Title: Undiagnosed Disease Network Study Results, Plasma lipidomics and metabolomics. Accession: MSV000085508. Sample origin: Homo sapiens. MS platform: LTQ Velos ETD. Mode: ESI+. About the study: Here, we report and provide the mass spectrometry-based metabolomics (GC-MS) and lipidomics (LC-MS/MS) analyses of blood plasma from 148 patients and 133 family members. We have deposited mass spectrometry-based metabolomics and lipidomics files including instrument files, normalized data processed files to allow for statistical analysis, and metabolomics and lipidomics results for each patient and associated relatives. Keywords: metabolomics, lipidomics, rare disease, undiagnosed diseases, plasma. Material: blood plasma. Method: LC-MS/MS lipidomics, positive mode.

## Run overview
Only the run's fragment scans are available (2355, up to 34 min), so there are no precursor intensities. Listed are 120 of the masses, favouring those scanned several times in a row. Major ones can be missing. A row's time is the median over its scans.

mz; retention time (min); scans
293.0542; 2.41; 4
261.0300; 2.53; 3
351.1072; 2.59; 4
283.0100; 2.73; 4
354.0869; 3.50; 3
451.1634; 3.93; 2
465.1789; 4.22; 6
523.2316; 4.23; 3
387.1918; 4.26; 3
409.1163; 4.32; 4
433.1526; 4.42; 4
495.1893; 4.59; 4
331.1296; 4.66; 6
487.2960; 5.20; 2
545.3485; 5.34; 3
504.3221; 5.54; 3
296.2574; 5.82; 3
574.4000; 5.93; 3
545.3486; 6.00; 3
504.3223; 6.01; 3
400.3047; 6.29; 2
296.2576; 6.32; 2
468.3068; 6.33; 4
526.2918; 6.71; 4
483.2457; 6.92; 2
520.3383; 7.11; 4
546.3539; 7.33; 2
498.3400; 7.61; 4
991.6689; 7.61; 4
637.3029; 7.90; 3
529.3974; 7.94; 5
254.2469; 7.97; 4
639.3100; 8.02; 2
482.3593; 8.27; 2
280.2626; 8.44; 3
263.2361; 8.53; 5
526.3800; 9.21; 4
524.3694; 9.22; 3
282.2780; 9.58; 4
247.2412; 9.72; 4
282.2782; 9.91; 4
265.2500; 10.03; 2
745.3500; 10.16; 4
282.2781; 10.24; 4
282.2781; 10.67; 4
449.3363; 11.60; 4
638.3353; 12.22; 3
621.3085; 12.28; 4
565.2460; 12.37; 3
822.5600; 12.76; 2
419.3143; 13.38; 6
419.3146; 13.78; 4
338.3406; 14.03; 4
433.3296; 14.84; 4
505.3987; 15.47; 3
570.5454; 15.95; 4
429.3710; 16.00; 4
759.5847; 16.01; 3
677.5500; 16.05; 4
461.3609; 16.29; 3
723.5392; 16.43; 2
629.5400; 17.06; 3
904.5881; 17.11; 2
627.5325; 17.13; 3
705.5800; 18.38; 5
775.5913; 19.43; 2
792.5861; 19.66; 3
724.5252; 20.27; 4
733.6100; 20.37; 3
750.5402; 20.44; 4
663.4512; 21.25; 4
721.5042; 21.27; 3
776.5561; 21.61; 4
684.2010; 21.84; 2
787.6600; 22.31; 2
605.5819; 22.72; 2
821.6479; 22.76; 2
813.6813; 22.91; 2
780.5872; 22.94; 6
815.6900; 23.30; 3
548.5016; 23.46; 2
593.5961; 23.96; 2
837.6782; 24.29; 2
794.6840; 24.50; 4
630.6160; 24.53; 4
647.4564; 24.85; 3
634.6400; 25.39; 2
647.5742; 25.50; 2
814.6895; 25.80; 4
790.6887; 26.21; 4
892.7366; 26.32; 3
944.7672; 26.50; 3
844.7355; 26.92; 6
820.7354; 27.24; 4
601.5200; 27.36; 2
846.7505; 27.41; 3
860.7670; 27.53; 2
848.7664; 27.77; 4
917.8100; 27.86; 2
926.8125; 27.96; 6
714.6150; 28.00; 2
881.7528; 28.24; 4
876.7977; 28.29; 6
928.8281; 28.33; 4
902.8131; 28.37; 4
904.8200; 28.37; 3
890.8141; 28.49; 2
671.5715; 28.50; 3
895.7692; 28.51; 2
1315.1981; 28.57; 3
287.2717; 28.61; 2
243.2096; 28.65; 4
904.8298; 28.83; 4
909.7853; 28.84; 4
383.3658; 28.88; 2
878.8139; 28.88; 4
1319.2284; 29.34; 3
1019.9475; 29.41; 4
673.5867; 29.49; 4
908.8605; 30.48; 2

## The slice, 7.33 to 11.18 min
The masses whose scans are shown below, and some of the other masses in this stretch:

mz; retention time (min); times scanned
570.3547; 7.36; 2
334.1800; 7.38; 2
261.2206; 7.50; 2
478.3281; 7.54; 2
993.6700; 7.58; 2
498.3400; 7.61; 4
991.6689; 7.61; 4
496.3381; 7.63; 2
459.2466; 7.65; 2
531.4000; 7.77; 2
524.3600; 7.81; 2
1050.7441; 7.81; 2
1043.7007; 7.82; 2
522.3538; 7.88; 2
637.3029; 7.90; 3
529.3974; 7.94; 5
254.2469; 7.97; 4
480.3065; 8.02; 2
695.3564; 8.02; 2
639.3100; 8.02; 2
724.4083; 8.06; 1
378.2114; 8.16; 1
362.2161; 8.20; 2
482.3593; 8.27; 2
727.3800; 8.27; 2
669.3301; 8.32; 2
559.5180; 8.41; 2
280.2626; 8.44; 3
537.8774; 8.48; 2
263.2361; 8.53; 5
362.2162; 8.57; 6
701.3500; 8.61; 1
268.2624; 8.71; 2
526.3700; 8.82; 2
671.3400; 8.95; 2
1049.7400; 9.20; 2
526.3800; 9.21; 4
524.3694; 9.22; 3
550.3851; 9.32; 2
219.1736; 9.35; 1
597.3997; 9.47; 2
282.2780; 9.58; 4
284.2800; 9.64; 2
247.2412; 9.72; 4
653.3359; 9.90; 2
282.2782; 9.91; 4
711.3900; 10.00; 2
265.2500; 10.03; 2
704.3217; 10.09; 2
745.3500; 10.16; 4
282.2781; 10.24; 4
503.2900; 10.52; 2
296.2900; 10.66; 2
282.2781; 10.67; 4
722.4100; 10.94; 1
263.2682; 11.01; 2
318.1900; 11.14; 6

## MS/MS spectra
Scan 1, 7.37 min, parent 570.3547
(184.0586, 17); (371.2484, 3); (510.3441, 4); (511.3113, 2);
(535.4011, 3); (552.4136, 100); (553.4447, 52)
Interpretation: Composition C30H53NO7P+; not identified further. A better scan would help confirm this. Much of the strong signal is not assigned to this ion.

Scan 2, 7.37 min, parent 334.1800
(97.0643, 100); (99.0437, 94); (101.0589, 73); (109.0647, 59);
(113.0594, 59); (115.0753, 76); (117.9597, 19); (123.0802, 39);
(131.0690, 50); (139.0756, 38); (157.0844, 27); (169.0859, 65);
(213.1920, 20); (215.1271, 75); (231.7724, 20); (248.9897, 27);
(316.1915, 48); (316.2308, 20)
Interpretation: Small ions: 169.0859 C9H13O3+, 139.0756 C8H11O2+, 123.0802 C8H11O+, 115.0753 C6H11O2+, 113.0594 C6H9O2+, 109.0647 C7H9O+, 99.0437 C5H7O2+, 97.0643 C6H9O+. Formula candidates: C22H24NO2+, score 0.17. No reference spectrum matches.

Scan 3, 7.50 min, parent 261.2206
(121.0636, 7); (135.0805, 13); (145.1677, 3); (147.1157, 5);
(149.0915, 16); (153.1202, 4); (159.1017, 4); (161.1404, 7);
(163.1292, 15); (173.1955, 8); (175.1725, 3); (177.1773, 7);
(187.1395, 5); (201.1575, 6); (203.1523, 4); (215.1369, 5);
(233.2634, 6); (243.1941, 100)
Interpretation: Composition C18H29O+; not identified further. A better scan would help confirm this. Much of the strong signal is not assigned to this ion.

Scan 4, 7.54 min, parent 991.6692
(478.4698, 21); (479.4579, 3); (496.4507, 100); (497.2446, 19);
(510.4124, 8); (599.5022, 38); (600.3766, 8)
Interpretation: Composition C48H101N2O14P2+; not identified further. A better scan would help confirm this. (p = 0.96).
Peaks:
496.4507 = C34H58NO+
510.4124 = C30H56NO5+
599.5022 = C31H73N2O4P2+
600.3766 = C28H60NO8P2+

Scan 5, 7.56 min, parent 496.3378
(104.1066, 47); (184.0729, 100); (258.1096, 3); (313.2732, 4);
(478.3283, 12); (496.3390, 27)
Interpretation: Level 3: LPC 16:0 | C24H50NO7P | [M+H]+.
Peaks:
104.1066 = C5H14NO+
184.0729 = C5H15NO4P+
478.3283 = C24H49NO6P+
496.3390 = precursor

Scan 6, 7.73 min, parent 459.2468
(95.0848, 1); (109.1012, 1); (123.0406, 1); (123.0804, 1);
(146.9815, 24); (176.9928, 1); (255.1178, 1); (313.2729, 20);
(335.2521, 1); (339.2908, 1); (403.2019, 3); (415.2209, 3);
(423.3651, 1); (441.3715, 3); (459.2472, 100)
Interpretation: [M+Na]+ of C21H41O7P; a weak lead is C=COP(=O)(O)OCC(O)COC(=O)CCCCCCCCCCCCCCC or something close to it. (p = 0.50).
Chance of each structure for C21H41O7P [M+Na]+:
C=COP(=O)(O)OCC(O)COC(=O)CCCCCCCCCCCCCCC: 25%
CCCCCCCCCCCCCCCC(=O)OCC(O)COP1(=O)OCCO1 (in silico): 10%
not listed: 65%
Peaks:
146.9815 = C2H5NaO4P+
313.2729 = C19H37O3+
415.2209 = C19H37NaO6P+
459.2472 = precursor

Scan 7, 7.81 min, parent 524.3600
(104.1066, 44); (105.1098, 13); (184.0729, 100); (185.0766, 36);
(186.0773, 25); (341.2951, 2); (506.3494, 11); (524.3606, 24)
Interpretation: Composition C26H53NO7P+; not identified further. What was isolated is the M+2 isotope of that ion. (p = 0.97)

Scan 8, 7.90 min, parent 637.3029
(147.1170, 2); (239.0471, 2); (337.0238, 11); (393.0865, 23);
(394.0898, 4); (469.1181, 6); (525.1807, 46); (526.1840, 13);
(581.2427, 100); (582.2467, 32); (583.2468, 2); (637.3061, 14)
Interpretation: Ion formula probably C33H51O8P2+. (p = 0.58).
Chance of each structure for C33H50O8P2 [M+H]+:
CC(C)(C)c1ccc(OP2(=O)OCC3(CO2)COP(=O)(Oc2ccc(C(C)(C)C)cc2C(C)(C)C)OC3)c(C(C)(C)C)c1: 47%
not listed: 53%
Peaks:
393.0865 = C15H23O8P2+
469.1181 = C21H27O8P2+
525.1807 = C25H35O8P2+
581.2427 = C29H43O8P2+
637.3061 = precursor

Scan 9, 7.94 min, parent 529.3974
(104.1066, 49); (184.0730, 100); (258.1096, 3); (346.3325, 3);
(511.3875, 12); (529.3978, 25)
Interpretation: Precursor loses H2O to 511.3875. Formula candidates: C32H53N2O4+, score 0.82; C25H58N2O7P+, score 0.16. Top candidate: [M+H]+ of C32H52N2O4. Assuming C32H53N2O4+: peaks explained: 511.3875 C32H51N2O3+, 104.1066 C5H14NO+. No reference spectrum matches.

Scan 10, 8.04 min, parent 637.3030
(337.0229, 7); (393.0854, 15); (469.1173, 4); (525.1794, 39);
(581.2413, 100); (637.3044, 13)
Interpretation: Ion formula probably C33H51O8P2+. This ion alone may not settle the call. (p = 0.70).
Peaks:
337.0229 = C11H15O8P2+
393.0854 = C15H23O8P2+
469.1173 = C21H27O8P2+
525.1794 = C25H35O8P2+
581.2413 = C29H43O8P2+
637.3044 = precursor

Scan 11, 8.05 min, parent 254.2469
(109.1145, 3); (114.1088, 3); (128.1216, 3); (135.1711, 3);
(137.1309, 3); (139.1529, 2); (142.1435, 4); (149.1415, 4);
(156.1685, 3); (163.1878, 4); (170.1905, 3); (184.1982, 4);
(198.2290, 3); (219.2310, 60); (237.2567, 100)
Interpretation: Composition C16H32NO+; not identified further. A better scan would help confirm this. Much of the strong signal is not assigned to this ion.

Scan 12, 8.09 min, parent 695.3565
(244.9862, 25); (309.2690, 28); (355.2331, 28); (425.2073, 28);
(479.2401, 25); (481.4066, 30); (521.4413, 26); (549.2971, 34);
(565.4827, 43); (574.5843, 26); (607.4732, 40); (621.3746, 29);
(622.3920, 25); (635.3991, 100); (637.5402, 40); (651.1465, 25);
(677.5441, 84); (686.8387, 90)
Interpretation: Ion formula probably C35H57N2O8P2+. This ion alone may not settle the call.

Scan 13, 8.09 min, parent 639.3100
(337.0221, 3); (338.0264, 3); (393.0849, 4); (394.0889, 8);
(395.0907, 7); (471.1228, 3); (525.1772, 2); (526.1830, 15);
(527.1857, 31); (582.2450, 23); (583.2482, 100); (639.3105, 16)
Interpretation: Precursor loses C4H8 to 583.2482. Formula candidates: C31H47N2O12+, score 0.17. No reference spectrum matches.

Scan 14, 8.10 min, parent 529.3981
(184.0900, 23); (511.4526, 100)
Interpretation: Ion formula probably C32H53N2O4+. Much of the strong signal is not assigned to this ion.

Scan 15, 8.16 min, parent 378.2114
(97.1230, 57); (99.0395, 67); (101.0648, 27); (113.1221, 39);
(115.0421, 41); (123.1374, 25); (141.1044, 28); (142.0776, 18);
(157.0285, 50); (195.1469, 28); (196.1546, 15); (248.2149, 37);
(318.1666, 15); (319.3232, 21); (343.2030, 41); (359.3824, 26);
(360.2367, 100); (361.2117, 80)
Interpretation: Ion formula probably C17H32NO8+. A better scan would help confirm this.

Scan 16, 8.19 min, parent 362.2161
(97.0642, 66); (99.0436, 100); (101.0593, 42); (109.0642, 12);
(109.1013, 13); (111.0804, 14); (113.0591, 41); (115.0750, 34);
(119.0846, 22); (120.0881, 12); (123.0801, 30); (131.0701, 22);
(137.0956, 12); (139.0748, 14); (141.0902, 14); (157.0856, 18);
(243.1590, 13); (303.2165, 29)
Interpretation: Ion C17H32NO7+, likely [M+NH4]+ of C17H28O7; structure open. (p = 0.78).
Peaks:
97.0642 = C6H9O+
99.0436 = C5H7O2+
101.0593 = C5H9O2+
109.0642 = C7H9O+
109.1013 = C8H13+
111.0804 = C7H11O+
113.0591 = C6H9O2+
115.0750 = C6H11O2+
119.0846 = C9H11+
123.0801 = C8H11O+
131.0701 = C6H11O3+
137.0956 = C9H13O+
139.0748 = C8H11O2+
141.0902 = C8H13O2+
157.0856 = C8H13O3+
243.1590 = C13H23O4+
303.2165 = C16H31O5+

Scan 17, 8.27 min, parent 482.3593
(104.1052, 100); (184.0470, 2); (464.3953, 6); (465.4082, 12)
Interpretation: Composition C24H53NO6P+; not identified further. A better scan would help confirm this. Much of the strong signal is not assigned to this ion.

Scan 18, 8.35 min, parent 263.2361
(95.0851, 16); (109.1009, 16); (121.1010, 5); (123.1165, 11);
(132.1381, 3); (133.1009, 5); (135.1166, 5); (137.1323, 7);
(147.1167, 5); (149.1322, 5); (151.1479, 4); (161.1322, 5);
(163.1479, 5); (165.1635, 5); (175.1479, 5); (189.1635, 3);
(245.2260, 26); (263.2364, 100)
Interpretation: Composition C18H31O+; not identified further. (p = 1.00). Class: Fatty Acyls.
Peaks:
95.0851 = C7H11+
109.1009 = C8H13+
121.1010 = C9H13+
123.1165 = C9H15+
133.1009 = C10H13+
135.1166 = C10H15+
137.1323 = C10H17+
147.1167 = C11H15+
149.1322 = C11H17+
151.1479 = C11H19+
161.1322 = C12H17+
163.1479 = C12H19+
165.1635 = C12H21+
175.1479 = C13H19+
189.1635 = C14H21+
245.2260 = C18H29+
263.2364 = precursor

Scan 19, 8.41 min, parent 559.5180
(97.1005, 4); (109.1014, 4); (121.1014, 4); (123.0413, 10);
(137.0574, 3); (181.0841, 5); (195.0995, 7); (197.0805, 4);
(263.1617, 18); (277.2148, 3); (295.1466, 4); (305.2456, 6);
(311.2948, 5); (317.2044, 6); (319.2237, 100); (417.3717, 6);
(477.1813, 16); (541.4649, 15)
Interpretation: Ion formula probably C36H67N2O2+. This ion alone may not settle the call.

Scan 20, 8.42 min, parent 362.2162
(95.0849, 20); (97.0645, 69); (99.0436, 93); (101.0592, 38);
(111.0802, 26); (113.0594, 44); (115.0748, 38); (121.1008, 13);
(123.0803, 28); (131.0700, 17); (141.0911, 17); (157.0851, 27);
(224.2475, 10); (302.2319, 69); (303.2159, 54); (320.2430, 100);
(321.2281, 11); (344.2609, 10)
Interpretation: Composition C17H32NO7+; not identified further. A better scan would help confirm this. (p = 0.95).
Peaks:
95.0849 = C7H11+
97.0645 = C6H9O+
99.0436 = C5H7O2+
101.0592 = C5H9O2+
111.0802 = C7H11O+
113.0594 = C6H9O2+
115.0748 = C6H11O2+
121.1008 = C9H13+
123.0803 = C8H11O+
131.0700 = C6H11O3+
141.0911 = C8H13O2+
157.0851 = C8H13O3+
303.2159 = C16H31O5+

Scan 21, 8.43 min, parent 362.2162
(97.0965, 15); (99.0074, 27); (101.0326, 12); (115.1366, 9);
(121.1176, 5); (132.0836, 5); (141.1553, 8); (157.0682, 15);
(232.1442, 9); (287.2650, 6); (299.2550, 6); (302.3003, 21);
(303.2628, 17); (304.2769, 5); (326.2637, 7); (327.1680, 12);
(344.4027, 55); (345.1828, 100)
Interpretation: Composition C17H32NO7+; not identified further. A better scan would help confirm this.

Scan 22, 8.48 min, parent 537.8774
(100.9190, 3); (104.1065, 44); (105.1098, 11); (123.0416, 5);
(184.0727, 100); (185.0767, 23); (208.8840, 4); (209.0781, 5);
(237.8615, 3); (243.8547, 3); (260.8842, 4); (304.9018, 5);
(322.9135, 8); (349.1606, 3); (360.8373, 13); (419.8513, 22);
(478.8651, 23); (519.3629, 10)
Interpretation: Reads as inorganic or metal-containing ion. A better scan would help confirm this. (p = 0.78)

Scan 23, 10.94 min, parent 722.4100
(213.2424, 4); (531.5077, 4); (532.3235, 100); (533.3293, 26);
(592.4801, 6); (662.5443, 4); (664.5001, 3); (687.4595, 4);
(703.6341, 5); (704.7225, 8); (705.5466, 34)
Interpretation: Ion C42H57N3NaO6+, likely [M+Na]+ of C42H57N3O6; structure open. A better scan would help confirm this. (p = 0.77).
Peaks:
532.3235 = C31H45N2NaO4+•

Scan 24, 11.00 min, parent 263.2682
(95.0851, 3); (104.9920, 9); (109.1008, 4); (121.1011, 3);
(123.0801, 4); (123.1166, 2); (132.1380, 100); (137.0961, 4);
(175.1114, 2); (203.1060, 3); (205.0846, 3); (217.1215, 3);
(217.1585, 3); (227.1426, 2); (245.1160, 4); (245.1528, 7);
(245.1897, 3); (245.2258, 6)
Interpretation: Ion formula probably C14H35N2O2+. (p = 0.74).
Peaks:
132.1380 = C7H18NO+

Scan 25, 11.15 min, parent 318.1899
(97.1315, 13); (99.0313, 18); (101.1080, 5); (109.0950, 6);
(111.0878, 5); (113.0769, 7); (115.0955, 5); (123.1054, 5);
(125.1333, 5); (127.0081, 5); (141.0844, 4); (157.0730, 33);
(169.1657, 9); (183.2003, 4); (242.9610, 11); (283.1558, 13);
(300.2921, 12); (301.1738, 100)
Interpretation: Composition C15H28NO6+; not identified further. A better scan would help confirm this. Much of the strong signal is not assigned to this ion.

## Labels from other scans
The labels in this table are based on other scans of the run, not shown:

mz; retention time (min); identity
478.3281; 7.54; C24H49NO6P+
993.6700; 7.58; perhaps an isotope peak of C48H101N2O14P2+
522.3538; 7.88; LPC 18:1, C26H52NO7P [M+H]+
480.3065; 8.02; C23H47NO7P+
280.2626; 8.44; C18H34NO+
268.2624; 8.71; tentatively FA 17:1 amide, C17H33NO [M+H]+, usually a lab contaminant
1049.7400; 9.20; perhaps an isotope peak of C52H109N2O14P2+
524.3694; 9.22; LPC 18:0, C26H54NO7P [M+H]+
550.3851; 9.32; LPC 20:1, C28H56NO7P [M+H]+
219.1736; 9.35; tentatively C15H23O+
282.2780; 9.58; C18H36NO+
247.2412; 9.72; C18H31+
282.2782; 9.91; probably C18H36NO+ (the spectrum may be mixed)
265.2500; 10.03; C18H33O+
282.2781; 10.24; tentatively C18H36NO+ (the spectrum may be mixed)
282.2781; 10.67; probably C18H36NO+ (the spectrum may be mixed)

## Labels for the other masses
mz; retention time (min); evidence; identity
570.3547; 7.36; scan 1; probably C30H53NO7P+ (the spectrum may be mixed)
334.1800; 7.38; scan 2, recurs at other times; unknown (perhaps background, or a peak's tail)
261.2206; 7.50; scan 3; probably C18H29O+ (the spectrum may be mixed)
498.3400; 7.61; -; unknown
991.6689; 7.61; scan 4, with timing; probably [2M+H]+ of the molecule that gives 496.3381 (LPC 16:0)
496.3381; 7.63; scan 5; LPC 16:0, C24H50NO7P [M+H]+
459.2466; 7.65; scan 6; tentatively C=COP(=O)(O)OCC(O)COC(=O)CCCCCCCCCCCCCCC or an isomer, C21H41O7P [M+Na]+
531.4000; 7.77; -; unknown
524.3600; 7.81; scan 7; perhaps an isotope peak of C26H53NO7P+
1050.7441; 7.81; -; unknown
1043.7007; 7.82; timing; probably [2M+H]+ of the molecule that gives 522.3538 (LPC 18:1)
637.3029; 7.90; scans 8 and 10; tentatively C33H51O8P2+
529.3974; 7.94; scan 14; tentatively C32H53N2O4+ (the spectrum may be mixed)
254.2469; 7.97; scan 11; probably C16H32NO+ (the spectrum may be mixed)
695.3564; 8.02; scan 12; tentatively C35H57N2O8P2+
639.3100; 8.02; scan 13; unknown
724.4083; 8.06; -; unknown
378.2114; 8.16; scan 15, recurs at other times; tentatively C17H32NO8+ (perhaps background, or a peak's tail)
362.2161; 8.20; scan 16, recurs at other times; probably C17H28O7 [M+NH4]+ (perhaps background, or a peak's tail)
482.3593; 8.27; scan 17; probably C24H53NO6P+ (the spectrum may be mixed)
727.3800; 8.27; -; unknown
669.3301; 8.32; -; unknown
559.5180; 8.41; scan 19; tentatively C36H67N2O2+
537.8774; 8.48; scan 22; probably an inorganic or metal-containing ion
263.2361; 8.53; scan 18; C18H31O+
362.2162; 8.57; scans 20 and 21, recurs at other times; probably C17H32NO7+ (perhaps background, or a peak's tail)
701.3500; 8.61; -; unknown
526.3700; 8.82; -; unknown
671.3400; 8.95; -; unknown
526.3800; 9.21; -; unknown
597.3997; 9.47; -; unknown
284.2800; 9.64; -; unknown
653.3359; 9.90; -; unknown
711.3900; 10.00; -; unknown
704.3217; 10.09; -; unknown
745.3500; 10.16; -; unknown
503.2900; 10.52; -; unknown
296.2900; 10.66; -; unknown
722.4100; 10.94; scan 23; probably C42H57N3O6 [M+Na]+
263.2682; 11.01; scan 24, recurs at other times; tentatively C14H35N2O2+ (perhaps background, or a peak's tail)
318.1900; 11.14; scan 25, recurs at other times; probably C15H28NO6+ (the spectrum may be mixed) (perhaps background, or a peak's tail)

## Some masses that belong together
- At 7.63 min, 2 masses probably come from one molecule, LPC 16:0 (C24H50NO7P): 496.3381 [M+H]+ and 991.6689 [2M+H]+.
- At 7.88 min, 2 masses probably come from one molecule, LPC 18:1 (C26H52NO7P): 522.3538 [M+H]+ and 1043.7007 [2M+H]+.